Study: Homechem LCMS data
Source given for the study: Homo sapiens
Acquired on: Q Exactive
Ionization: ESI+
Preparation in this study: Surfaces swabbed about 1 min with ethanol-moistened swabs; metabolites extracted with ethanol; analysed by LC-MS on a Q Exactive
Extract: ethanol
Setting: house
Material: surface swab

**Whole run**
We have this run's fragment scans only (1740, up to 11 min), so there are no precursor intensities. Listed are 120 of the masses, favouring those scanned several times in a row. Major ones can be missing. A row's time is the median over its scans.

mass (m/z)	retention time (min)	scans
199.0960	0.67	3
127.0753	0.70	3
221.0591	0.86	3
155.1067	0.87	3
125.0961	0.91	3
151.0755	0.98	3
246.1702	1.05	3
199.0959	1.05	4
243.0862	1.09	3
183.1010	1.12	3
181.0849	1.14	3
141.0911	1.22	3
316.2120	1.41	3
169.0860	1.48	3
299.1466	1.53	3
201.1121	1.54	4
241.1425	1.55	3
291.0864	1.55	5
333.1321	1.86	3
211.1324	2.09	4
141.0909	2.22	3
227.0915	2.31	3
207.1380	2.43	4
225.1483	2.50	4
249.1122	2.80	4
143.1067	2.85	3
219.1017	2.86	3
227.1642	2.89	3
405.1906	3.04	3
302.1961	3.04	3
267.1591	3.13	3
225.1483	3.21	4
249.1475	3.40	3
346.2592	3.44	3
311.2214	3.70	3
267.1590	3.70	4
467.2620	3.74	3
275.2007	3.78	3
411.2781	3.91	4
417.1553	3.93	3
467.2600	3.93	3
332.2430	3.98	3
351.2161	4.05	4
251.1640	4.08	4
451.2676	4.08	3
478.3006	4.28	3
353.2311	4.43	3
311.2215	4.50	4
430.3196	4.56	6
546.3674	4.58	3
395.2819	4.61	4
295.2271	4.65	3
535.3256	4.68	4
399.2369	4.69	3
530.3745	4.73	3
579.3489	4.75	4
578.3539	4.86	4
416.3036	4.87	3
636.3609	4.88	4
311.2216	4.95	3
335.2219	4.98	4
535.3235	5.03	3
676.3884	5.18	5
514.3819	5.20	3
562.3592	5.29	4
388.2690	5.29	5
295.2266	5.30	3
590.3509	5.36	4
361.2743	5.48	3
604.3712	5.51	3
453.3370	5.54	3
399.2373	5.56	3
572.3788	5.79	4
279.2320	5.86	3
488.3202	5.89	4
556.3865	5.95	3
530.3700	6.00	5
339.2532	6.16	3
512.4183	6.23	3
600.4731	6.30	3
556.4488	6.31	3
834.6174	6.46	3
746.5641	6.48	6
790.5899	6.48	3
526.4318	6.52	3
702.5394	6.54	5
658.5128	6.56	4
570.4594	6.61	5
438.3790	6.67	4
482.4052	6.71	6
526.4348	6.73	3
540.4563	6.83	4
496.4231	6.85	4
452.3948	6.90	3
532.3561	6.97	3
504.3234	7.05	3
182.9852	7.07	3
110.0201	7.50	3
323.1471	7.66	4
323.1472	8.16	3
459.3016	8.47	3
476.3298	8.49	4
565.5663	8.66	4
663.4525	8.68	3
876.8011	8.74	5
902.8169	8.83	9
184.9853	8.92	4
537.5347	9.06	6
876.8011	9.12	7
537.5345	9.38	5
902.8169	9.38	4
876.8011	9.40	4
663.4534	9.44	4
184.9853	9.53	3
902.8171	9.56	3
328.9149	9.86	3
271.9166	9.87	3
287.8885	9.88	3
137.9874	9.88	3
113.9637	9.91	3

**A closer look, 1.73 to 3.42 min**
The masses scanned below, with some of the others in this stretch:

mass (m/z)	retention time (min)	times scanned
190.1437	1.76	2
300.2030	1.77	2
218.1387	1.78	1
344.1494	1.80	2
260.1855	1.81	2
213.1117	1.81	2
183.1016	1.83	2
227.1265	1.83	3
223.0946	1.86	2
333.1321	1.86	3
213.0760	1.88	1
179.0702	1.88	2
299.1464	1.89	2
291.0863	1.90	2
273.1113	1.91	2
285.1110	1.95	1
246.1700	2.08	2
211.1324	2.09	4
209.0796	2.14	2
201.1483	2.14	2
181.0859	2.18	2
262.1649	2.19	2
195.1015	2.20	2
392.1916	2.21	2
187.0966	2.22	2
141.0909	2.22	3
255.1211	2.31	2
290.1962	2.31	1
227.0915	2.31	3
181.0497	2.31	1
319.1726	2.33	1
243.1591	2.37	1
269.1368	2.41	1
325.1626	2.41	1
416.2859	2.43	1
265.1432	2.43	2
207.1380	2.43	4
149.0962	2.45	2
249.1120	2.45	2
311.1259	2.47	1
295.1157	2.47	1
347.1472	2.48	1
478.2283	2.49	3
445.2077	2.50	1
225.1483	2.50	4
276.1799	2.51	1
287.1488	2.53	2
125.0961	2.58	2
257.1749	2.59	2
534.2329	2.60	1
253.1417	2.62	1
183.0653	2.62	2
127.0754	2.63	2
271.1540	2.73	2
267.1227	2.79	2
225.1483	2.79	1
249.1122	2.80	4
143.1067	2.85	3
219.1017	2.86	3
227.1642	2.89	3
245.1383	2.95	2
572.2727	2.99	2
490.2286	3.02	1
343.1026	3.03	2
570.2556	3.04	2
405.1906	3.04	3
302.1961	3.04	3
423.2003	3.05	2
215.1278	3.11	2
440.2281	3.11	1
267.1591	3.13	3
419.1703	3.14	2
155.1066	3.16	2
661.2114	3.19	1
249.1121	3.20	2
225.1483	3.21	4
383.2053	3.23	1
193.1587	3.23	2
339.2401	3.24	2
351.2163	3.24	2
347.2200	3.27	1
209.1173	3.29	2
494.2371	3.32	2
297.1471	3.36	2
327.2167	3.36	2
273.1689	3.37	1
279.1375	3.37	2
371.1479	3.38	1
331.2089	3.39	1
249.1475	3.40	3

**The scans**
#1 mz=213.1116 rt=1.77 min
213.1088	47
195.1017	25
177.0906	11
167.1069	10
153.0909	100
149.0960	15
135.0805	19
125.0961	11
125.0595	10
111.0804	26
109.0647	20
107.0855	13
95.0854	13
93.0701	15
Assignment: Best ion formula, uncertain: C11H17O4+. This scan alone may not settle the call. Estimated probability 0.69.
Annotated peaks: 93.0701 = C7H9+; 95.0854 = C7H11+; 107.0855 = C8H11+; 109.0647 = C7H9O+; 111.0804 = C7H11O+; 125.0595 = C7H9O2+ (loss of C4H8O2); 149.0960 = C10H13O+ (loss of CH2O2 + H2O); 153.0909 = C9H13O2+ (loss of C2H4O2); 167.1069 = C10H15O2+ (loss of CH2O2); 177.0906 = C11H13O2+ (loss of 2 H2O); 195.1017 = C11H15O3+ (loss of H2O)

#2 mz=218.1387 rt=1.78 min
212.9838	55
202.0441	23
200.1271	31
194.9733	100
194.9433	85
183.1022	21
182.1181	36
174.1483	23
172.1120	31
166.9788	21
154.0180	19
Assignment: Composition C10H20NO4+; not identified further. This scan alone may not settle the call.

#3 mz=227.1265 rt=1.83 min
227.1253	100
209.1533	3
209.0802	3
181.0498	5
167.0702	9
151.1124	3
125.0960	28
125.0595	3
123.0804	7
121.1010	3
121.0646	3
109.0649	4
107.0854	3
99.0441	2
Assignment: Low-mass fragments fit 125.0595 C7H9O2+, 121.0646 C8H9O+, 109.0649 C7H9O+, 107.0854 C8H11+, 99.0441 C5H7O2+.

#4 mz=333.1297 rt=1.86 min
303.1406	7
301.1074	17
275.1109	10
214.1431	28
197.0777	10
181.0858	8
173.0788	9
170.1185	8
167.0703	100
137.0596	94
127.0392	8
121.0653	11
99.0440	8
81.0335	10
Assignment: The ion at 167.0703 would be the monomer if this is a proton-bound dimer. Low-mass fragments fit 127.0392 C6H7O3+, 121.0653 C8H9O+, 99.0440 C5H7O2+, 81.0335 C5H5O+. Candidate ion formulas, none certain: C13H21N2O8+, score 0.34; C14H25N2O3S2+, score 0.11.

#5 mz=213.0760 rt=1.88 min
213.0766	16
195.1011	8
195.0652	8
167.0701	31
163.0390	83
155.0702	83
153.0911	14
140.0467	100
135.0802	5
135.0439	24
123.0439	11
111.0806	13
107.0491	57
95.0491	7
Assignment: [M+H]+ of C10H12O5, probably Danielone, COc1cc(C(=O)CO)cc(OC)c1O. Estimated probability 0.74. Likely class: Organooxygen compounds.
Annotated peaks: 95.0491 = C6H7O+; 107.0491 = C7H7O+; 111.0806 = C7H11O+; 123.0439 = C7H7O2+ (loss of C3H6O3); 135.0439 = C8H7O2+ methylenedioxybenzyl or methoxybenzoyl; 140.0467 = C7H8O3+•; 155.0702 = C8H11O3+ (piece *c1cc(OC)c(O)c(OC)c1); 163.0390 = C9H7O3+; 167.0701 = C9H11O3+ (loss of CH2O2); 195.0652 = C10H11O4+ (loss of H2O); 213.0766 = C10H13O5+ (precursor)
Ranked candidates for C10H12O5 [M+H]+: Danielone, COc1cc(C(=O)CO)cc(OC)c1O, p=0.74; something else, p=0.26

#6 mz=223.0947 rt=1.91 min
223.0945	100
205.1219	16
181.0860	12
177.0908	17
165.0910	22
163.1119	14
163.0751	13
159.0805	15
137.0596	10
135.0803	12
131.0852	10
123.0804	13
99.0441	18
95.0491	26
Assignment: Ion C10H16NaO4+, likely [M+Na]+ of C10H16O4; structure open. Estimated probability 0.74.
Annotated peaks: 95.0491 = C6H7O+; 99.0441 = C5H7O2+; 131.0852 = C10H11+; 137.0596 = C8H9O2+; 163.0751 = C10H11O2+; 165.0910 = C10H13O2+; 181.0860 = C10H13O3+; 223.0945 = C10H16NaO4+ (precursor)

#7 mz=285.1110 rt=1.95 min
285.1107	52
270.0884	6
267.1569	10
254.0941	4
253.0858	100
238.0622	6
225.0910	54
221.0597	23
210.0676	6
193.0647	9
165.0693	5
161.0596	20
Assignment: Tentatively guaiacyl chalcone, COc1cc(C=CC(O)c2ccc(O)c(OC)c2)ccc1O (C17H18O5, [M+H-H2O]+). Estimated probability 0.53.
Annotated peaks: 161.0596 = C10H9O2+; 165.0693 = C13H9+; 193.0647 = C14H9O+ (loss of C3H8O3); 221.0597 = C15H9O2+; 225.0910 = C15H13O2+ (loss of C2H4O2); 253.0858 = C16H13O3+ (loss of CH4O); 285.1107 = C17H17O4+ (precursor)
Ranked candidates: guaiacyl chalcone, COc1cc(C=CC(O)c2ccc(O)c(OC)c2)ccc1O as [M+H-H2O]+, p=0.53; COc1cc(C=C=Cc2ccc(O)c(OC)c2)ccc1O as [M+H]+, p=0.04; something else, p=0.43

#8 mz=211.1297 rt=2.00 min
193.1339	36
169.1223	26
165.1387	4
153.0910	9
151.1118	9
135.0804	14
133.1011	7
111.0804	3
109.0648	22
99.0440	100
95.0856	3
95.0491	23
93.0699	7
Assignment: Low-mass fragments fit 169.1223 C10H17O2+.

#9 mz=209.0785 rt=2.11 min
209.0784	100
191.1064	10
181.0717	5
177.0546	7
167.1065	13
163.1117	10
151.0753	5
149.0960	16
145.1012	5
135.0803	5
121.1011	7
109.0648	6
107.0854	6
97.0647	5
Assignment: Ion C9H14NaO4+, likely [M+Na]+ of C9H14O4; structure open. Another ion of the same compound would help confirm this. Estimated probability 0.75.
Annotated peaks: 97.0647 = C6H9O+; 107.0854 = C8H11+; 109.0648 = C7H9O+; 151.0753 = C9H11O2+; 209.0784 = C9H14NaO4+ (precursor)

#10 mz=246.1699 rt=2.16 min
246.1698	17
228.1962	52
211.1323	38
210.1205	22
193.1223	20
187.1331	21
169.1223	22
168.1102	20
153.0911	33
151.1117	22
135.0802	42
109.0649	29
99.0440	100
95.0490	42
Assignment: Ion C12H24NO4+, likely [M+NH4]+ of C12H20O4; structure open. Estimated probability 0.82.
Annotated peaks: 95.0490 = C6H7O+; 99.0440 = C5H7O2+; 109.0649 = C7H9O+; 151.1117 = C10H15O+; 153.0911 = C9H13O2+; 169.1223 = C10H17O2+ (loss of C2H7NO2); 187.1331 = C10H19O3+ (loss of C2H5NO); 193.1223 = C12H17O2+ (loss of 2 H2O + NH3); 211.1323 = C12H19O3+ (loss of H2O + NH3); 246.1698 = C12H24NO4+ (precursor)

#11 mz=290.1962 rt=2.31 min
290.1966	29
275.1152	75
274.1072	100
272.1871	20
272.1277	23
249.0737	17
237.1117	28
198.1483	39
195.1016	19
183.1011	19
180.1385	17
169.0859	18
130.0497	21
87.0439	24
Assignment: Best ion formula, uncertain: C14H28NO5+. This scan alone may not settle the call.

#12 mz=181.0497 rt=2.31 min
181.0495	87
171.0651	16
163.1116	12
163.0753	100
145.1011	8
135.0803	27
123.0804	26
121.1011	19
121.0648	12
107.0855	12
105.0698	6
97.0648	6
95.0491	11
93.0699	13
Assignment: Composition C9H9O4+; not identified further. Possibly formed in the source. Some main peaks are unassigned, so the spectrum may be mixed.

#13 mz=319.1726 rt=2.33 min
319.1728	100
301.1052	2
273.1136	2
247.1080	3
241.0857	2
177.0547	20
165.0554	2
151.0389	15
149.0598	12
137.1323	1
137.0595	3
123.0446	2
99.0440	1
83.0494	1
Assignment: Composition C13H28NaO7+; not identified further. Another ion of the same compound would help confirm this.

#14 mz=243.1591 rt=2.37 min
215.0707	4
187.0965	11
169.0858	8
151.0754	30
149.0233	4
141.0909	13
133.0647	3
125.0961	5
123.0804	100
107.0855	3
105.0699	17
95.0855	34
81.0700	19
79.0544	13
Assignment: Ion C13H23O4+, likely [M+H]+ of C13H22O4; structure open. Estimated probability 0.88.
Annotated peaks: 79.0544 = C6H7+; 81.0700 = C6H9+; 95.0855 = C7H11+; 105.0699 = C8H9+; 141.0909 = C8H13O2+; 169.0858 = C9H13O3+ (loss of C4H10O); 187.0965 = C9H15O4+ (loss of C4H8)

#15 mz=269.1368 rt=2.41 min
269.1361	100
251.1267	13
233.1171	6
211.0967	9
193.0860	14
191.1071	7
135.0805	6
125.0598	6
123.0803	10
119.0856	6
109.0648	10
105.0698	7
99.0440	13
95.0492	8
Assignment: Composition C12H22NaO5+; not identified further. Another ion of the same compound would help confirm this. Estimated probability 0.91.
Annotated peaks: 95.0492 = C6H7O+; 99.0440 = C5H7O2+; 105.0698 = C8H9+; 109.0648 = C7H9O+; 119.0856 = C9H11+; 125.0598 = C7H9O2+; 191.1071 = C12H15O2+; 269.1361 = C12H22NaO5+ (precursor)

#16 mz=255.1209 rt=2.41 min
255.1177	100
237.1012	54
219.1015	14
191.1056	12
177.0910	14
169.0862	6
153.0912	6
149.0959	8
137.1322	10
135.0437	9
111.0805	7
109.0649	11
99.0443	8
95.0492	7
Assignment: Neutral losses: CH2O2 + H2O to 191.1056. Low-mass fragments fit 149.0959 C10H13O+, 137.1322 C10H17+, 111.0805 C7H11O+, 109.0649 C7H9O+, 99.0443 C5H7O2+, 95.0492 C6H7O+.

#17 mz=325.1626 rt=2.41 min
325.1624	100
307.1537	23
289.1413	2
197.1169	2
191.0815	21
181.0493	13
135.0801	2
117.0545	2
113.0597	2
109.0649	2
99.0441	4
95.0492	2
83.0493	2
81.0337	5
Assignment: Best ion formula, uncertain: C15H26NaO6+. This scan alone may not settle the call.

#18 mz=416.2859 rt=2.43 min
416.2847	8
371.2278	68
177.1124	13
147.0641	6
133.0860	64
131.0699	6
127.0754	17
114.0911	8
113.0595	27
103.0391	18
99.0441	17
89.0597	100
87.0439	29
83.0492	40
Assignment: Ion C18H42NO9+, likely [M+NH4]+ of C18H38O9; structure open. This scan alone may not settle the call. Estimated probability 0.71.
Annotated peaks: 83.0492 = C5H7O+; 87.0439 = C4H7O2+; 89.0597 = C4H9O2+; 99.0441 = C5H7O2+; 103.0391 = C4H7O3+; 113.0595 = C6H9O2+; 127.0754 = C7H11O2+; 131.0699 = C6H11O3+; 133.0860 = C6H13O3+; 177.1124 = C8H17O4+; 371.2278 = C16H35O9+ (loss of C2H7N); 416.2847 = C18H42NO9+ (precursor)

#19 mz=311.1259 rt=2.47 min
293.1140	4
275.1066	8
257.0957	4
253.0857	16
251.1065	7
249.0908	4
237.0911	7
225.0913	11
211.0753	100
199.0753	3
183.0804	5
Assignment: Candidate ion formulas, none certain: C17H20NaO4+, score 0.09.

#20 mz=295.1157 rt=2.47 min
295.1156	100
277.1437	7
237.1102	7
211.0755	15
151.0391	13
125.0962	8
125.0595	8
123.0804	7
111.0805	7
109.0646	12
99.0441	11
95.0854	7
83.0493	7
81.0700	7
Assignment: Composition C13H20NaO6+; not identified further. Another ion of the same compound would help confirm this. Estimated probability 0.92.
Annotated peaks: 81.0700 = C6H9+; 83.0493 = C5H7O+; 95.0854 = C7H11+; 99.0441 = C5H7O2+; 109.0646 = C7H9O+; 111.0805 = C7H11O+; 125.0595 = C7H9O2+; 151.0391 = C8H7O3+; 237.1102 = C11H18NaO4+ (loss of C2H2O2); 295.1156 = C13H20NaO6+ (precursor)

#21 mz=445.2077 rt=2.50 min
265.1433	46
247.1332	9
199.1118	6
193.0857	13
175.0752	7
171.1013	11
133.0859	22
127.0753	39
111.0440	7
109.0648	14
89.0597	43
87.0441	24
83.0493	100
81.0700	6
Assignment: Ion C21H33O10+, likely [M+H]+ of C21H32O10; structure open. Estimated probability 0.86.
Annotated peaks: 81.0700 = C6H9+; 83.0493 = C5H7O+; 87.0441 = C4H7O2+; 89.0597 = C4H9O2+; 109.0648 = C7H9O+; 111.0440 = C6H7O2+; 127.0753 = C7H11O2+; 133.0859 = C6H13O3+; 171.1013 = C9H15O3+; 175.0752 = C11H11O2+; 193.0857 = C11H13O3+; 199.1118 = C14H15O+; 247.1332 = C15H19O3+; 265.1433 = C15H21O4+

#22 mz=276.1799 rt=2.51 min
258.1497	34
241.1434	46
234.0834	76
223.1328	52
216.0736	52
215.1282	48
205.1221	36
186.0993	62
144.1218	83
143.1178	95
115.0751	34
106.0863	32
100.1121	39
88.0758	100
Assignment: Composition C13H26NO5+; not identified further. This scan alone may not settle the call. Estimated probability 0.95.
Annotated peaks: 115.0751 = C6H11O2+; 205.1221 = C13H17O2+; 215.1282 = C11H19O4+ (loss of C2H7NO); 223.1328 = C13H19O3+ (loss of 2 H2O + NH3); 241.1434 = C13H21O4+ (loss of H2O + NH3)

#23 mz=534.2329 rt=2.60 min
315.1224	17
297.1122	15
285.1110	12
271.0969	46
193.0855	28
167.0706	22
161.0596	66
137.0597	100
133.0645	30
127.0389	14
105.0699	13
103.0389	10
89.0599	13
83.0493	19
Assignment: Tentatively COc1cc(C(O)C(CO)Oc2ccc(C(O)C(CO)c3ccc(O)c(OC)c3)cc2OC)ccc1O or a related isomer (C27H32O10, [M+NH4]+). Estimated probability 0.52. Likely class: Dibenzylbutane lignans.
Annotated peaks: 83.0493 = C5H7O+; 89.0599 = C4H9O2+; 103.0389 = C4H7O3+; 105.0699 = C8H9+; 127.0389 = C6H7O3+; 133.0645 = C9H9O+; 137.0597 = C8H9O2+; 161.0596 = C10H9O2+; 167.0706 = C9H11O3+; 193.0855 = C11H13O3+; 271.0969 = C16H15O4+; 285.1110 = C17H17O4+; 297.1122 = C18H17O4+; 315.1224 = C18H19O5+
Ranked candidates for C27H32O10 [M+NH4]+: COc1cc(C(O)C(CO)Oc2ccc(C(O)C(CO)c3ccc(O)c(OC)c3)cc2OC)ccc1O, p=0.44; COc1cc(C(O)C(CO)Oc2ccc(C(O)C(CO)Oc3ccccc3OC)cc2OC)ccc1O, p=0.06; something else, p=0.50

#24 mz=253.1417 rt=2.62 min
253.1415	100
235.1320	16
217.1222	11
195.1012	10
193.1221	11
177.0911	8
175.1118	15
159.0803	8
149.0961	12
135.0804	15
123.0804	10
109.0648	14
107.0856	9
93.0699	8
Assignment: Best ion formula, uncertain: C12H22NaO4+. The call may need more than this one scan. Estimated probability 0.69.
Annotated peaks: 93.0699 = C7H9+; 107.0856 = C8H11+; 109.0648 = C7H9O+; 149.0961 = C10H13O+; 175.1118 = C12H15O+; 193.1221 = C12H17O2+; 253.1415 = C12H22NaO4+ (precursor)

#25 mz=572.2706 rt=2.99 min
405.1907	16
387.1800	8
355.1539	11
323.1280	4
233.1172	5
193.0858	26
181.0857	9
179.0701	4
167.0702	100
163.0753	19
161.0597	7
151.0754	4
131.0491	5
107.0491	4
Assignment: Tentatively Ssioriside, COc1cc(CC(CO)C(COC2OCC(O)C(O)C2O)Cc2cc(OC)c(O)c(OC)c2)cc(OC)c1O or a related isomer (C27H38O12, [M+NH4]+). Estimated probability 0.69. Likely class: Lignan glycosides.
Annotated peaks: 131.0491 = C9H7O+; 161.0597 = C10H9O2+; 163.0753 = C10H11O2+; 167.0702 = C9H11O3+; 179.0701 = C10H11O3+; 181.0857 = C10H13O3+; 193.0858 = C11H13O3+; 233.1172 = C14H17O3+; 405.1907 = C22H29O7+

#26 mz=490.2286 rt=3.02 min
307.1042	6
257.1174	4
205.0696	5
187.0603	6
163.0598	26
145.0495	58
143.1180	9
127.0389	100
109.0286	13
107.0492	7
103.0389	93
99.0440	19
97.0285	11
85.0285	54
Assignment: Tentatively CC(CCc1ccc(O)cc1)OC1OC(COC(=O)CC(C)(O)CC(=O)O)C(O)C(O)C1O or a related isomer (C22H32O11, [M+NH4]+). Estimated probability 0.51.
Annotated peaks: 85.0285 = C4H5O2+; 97.0285 = C5H5O2+; 99.0440 = C5H7O2+; 103.0389 = C4H7O3+; 107.0492 = C7H7O+; 109.0286 = C6H5O2+; 127.0389 = C6H7O3+; 145.0495 = C6H9O4+; 163.0598 = C6H11O5+; 187.0603 = C8H11O5+; 257.1174 = C16H17O3+
Ranked candidates for C22H32O11 [M+NH4]+: CC(CCc1ccc(O)cc1)OC1OC(COC(=O)CC(C)(O)CC(=O)O)C(O)C(O)C1O, p=0.24; something else, p=0.76

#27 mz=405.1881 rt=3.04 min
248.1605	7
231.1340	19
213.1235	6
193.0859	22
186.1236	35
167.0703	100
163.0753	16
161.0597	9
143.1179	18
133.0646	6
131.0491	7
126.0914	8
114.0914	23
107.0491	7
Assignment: Best ion formula, uncertain: C20H30NaO7+. Another ion of the same compound would help confirm this. Estimated probability 0.54.
Annotated peaks: 107.0491 = C7H7O+; 131.0491 = C9H7O+; 133.0646 = C9H9O+; 161.0597 = C10H9O2+; 163.0753 = C10H11O2+; 167.0703 = C9H11O3+; 193.0859 = C11H13O3+

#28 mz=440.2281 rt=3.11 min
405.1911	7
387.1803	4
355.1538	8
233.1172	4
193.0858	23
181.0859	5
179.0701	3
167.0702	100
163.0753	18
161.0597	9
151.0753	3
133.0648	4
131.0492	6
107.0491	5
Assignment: Tentatively 5,5'-Dimethoxysecoisolariciresinol, COc1cc(CC(CO)C(CO)Cc2cc(OC)c(O)c(OC)c2)cc(OC)c1O (C22H30O8, [M+NH4]+). Estimated probability 0.54.
Annotated peaks: 107.0491 = C7H7O+; 131.0492 = C9H7O+; 161.0597 = C10H9O2+; 163.0753 = C10H11O2+; 167.0702 = C9H11O3+; 181.0859 = C10H13O3+; 193.0858 = C11H13O3+; 355.1538 = C21H23O5+; 405.1911 = C22H29O7+ (loss of H2O + NH3)
Ranked candidates for C22H30O8 [M+NH4]+: 5,5'-Dimethoxysecoisolariciresinol, COc1cc(CC(CO)C(CO)Cc2cc(OC)c(O)c(OC)c2)cc(OC)c1O, p=0.54; something else, p=0.46

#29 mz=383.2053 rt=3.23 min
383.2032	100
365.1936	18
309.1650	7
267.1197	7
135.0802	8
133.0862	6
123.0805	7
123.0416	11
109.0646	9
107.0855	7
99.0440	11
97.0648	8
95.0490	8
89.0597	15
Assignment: Best ion formula, uncertain: C18H32NaO7+. This scan alone may not settle the call. Estimated probability 0.65.
Annotated peaks: 89.0597 = C4H9O2+; 95.0490 = C6H7O+; 97.0648 = C6H9O+; 99.0440 = C5H7O2+; 107.0855 = C8H11+; 109.0646 = C7H9O+; 123.0416 = C5H8NaO2+; 133.0862 = C6H13O3+; 267.1197 = C12H20NaO5+; 365.1936 = C18H30NaO6+ (loss of H2O); 383.2032 = C18H32NaO7+ (precursor)

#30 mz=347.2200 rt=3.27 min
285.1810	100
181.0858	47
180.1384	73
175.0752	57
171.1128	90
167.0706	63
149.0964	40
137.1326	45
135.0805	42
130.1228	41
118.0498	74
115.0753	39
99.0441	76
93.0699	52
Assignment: Low-mass fragments fit 171.1128 C8H15N2O2+, 167.0706 C9H11O3+, 149.0964 C10H13O+, 137.1326 C10H17+, 130.1228 C7H16NO+, 118.0498 C4H8NO3+, 115.0753 C6H11O2+, 99.0441 C5H7O2+, 93.0699 C7H9+.

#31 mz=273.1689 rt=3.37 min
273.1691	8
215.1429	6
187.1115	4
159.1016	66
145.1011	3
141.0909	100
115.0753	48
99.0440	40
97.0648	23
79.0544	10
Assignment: Best ion formula, uncertain: C14H25O5+. Another ion of the same compound would help confirm this. Estimated probability 0.66.
Annotated peaks: 79.0544 = C6H7+; 97.0648 = C6H9O+; 99.0440 = C5H7O2+; 115.0753 = C6H11O2+; 141.0909 = C8H13O2+; 159.1016 = C8H15O3+; 187.1115 = C13H15O+; 273.1691 = C14H25O5+ (precursor)

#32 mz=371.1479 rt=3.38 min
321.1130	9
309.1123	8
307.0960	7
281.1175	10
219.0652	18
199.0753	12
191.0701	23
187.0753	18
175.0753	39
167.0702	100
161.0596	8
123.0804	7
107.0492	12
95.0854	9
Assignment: Best ion formula, uncertain: C21H23O6+. Estimated probability 0.88.
Annotated peaks: 95.0854 = C7H11+; 107.0492 = C7H7O+; 161.0596 = C10H9O2+; 167.0702 = C9H11O3+; 175.0753 = C11H11O2+; 187.0753 = C12H11O2+; 191.0701 = C11H11O3+; 199.0753 = C13H11O2+; 219.0652 = C12H11O4+; 281.1175 = C18H17O3+ (loss of C3H6O3); 307.0960 = C19H15O4+; 309.1123 = C19H17O4+ (loss of C2H6O2); 321.1130 = C20H17O4+
Ranked candidates for C21H24O7 [M+H-H2O]+: Simulanol, COc1cc(C2Oc3c(OC)cc(C=CCO)cc3C2CO)cc(OC)c1O, p=0.20; something else, p=0.80

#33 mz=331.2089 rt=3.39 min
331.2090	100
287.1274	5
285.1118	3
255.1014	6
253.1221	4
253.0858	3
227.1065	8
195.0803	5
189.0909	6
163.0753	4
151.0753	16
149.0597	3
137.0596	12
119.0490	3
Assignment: Best ion formula, uncertain: C15H32NaO6+. Another ion of the same compound would help confirm this.

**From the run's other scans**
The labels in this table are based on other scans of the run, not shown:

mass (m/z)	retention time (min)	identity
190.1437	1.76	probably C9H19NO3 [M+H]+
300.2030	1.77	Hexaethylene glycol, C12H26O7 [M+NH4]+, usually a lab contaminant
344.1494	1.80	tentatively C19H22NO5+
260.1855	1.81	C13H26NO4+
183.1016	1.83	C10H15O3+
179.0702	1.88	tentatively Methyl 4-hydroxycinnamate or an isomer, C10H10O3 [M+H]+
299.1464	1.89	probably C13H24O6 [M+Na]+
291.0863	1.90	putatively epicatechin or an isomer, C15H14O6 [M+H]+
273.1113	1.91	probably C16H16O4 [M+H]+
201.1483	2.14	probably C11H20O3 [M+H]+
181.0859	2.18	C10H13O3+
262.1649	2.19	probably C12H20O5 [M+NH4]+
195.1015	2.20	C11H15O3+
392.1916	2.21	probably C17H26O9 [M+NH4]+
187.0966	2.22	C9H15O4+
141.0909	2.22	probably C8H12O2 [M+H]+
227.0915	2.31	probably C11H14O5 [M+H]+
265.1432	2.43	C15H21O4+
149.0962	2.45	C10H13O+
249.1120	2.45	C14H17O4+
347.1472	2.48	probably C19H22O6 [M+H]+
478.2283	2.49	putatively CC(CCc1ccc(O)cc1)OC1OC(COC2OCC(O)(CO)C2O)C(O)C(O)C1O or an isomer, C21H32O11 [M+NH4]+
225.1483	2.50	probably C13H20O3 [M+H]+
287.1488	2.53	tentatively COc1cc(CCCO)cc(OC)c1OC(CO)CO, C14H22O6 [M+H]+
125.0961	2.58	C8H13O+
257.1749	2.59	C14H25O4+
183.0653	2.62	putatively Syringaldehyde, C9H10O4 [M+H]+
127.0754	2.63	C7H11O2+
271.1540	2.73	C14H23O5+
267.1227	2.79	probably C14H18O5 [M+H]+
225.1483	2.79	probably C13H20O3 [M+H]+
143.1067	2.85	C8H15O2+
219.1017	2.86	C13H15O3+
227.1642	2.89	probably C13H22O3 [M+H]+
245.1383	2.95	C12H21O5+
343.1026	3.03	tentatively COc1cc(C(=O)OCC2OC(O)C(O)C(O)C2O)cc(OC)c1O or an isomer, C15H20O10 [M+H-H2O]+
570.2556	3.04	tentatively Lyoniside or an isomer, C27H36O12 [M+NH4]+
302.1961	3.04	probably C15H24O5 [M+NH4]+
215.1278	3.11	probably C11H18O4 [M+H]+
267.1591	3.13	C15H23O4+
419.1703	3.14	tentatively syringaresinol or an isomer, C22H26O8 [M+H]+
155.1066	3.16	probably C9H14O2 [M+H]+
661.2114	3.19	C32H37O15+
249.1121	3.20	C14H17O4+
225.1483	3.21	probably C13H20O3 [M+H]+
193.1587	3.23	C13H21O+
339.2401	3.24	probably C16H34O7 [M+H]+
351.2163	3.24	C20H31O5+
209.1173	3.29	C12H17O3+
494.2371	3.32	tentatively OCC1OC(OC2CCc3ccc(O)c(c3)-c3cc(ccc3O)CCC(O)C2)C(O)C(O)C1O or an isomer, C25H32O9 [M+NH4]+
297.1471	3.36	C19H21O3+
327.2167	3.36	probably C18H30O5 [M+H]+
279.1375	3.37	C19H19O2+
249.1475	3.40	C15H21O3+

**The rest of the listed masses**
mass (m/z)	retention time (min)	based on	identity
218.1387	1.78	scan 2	probably C10H20NO4+
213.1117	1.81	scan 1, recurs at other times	tentatively C11H17O4+ (perhaps background, or a peak's tail)
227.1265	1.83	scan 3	unknown
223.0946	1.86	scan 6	probably C10H16O4 [M+Na]+
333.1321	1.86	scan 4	unknown
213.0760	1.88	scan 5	likely Danielone, C10H12O5 [M+H]+
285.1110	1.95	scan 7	tentatively guaiacyl chalcone, C17H18O5 [M+H-H2O]+
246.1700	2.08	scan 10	probably C12H20O4 [M+NH4]+
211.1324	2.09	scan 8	unknown
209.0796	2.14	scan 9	probably C9H14O4 [M+Na]+
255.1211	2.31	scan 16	unknown
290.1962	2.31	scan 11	tentatively C14H28NO5+
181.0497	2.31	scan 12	probably C9H9O4+ (the spectrum may be mixed)
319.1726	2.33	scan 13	probably C13H28NaO7+
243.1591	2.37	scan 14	probably C13H22O4 [M+H]+
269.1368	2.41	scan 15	probably C12H22NaO5+
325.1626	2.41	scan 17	tentatively C15H26NaO6+
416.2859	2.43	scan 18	probably C18H38O9 [M+NH4]+
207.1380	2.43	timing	probably [M+H-2H2O]+ of the molecule that gives 243.1591 (C13H22O4)
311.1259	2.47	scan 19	unknown
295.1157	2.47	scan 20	probably C13H20NaO6+
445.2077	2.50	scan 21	probably C21H32O10 [M+H]+
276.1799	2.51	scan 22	probably C13H26NO5+
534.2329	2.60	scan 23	tentatively COc1cc(C(O)C(CO)Oc2ccc(C(O)C(CO)c3ccc(O)c(OC)c3)cc2OC)ccc1O or an isomer, C27H32O10 [M+NH4]+
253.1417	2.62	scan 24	tentatively C12H22NaO4+
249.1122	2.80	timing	probably [M+H-H2O]+ of the molecule that gives 267.1227 (C14H18O5)
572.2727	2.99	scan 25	tentatively Ssioriside or an isomer, C27H38O12 [M+NH4]+
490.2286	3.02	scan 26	tentatively CC(CCc1ccc(O)cc1)OC1OC(COC(=O)CC(C)(O)CC(=O)O)C(O)C(O)C1O or an isomer, C22H32O11 [M+NH4]+
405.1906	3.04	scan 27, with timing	tentatively C20H30NaO7+, though it may just be [M+H-H2O]+ of the molecule that gives 440.2281 (tentatively 5,5'-Dimethoxysecoisolariciresinol)
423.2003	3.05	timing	probably [M+H]+ of the molecule that gives 440.2281 (tentatively 5,5'-Dimethoxysecoisolariciresinol)
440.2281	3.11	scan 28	tentatively 5,5'-Dimethoxysecoisolariciresinol, C22H30O8 [M+NH4]+
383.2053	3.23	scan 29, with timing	tentatively C18H32NaO7+, though it may just be [M+2Na-H]+ of the molecule that gives 339.2401 (C16H34O7)
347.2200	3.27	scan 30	unknown
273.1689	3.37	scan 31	tentatively C14H25O5+
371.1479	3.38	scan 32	tentatively C21H23O6+
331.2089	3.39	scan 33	tentatively C15H32NaO6+

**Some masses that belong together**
- At 2.37 min, 2 masses probably come from one molecule, C13H22O4: 243.1591 [M+H]+ and 207.1380 [M+H-2H2O]+.
- At 2.79 min, 2 masses probably come from one molecule, C14H18O5: 267.1227 [M+H]+ and 249.1122 [M+H-H2O]+.
- At 3.11 min, 2 masses probably come from one molecule, tentatively 5,5'-Dimethoxysecoisolariciresinol (C22H30O8): 440.2281 [M+NH4]+ and 423.2003 [M+H]+.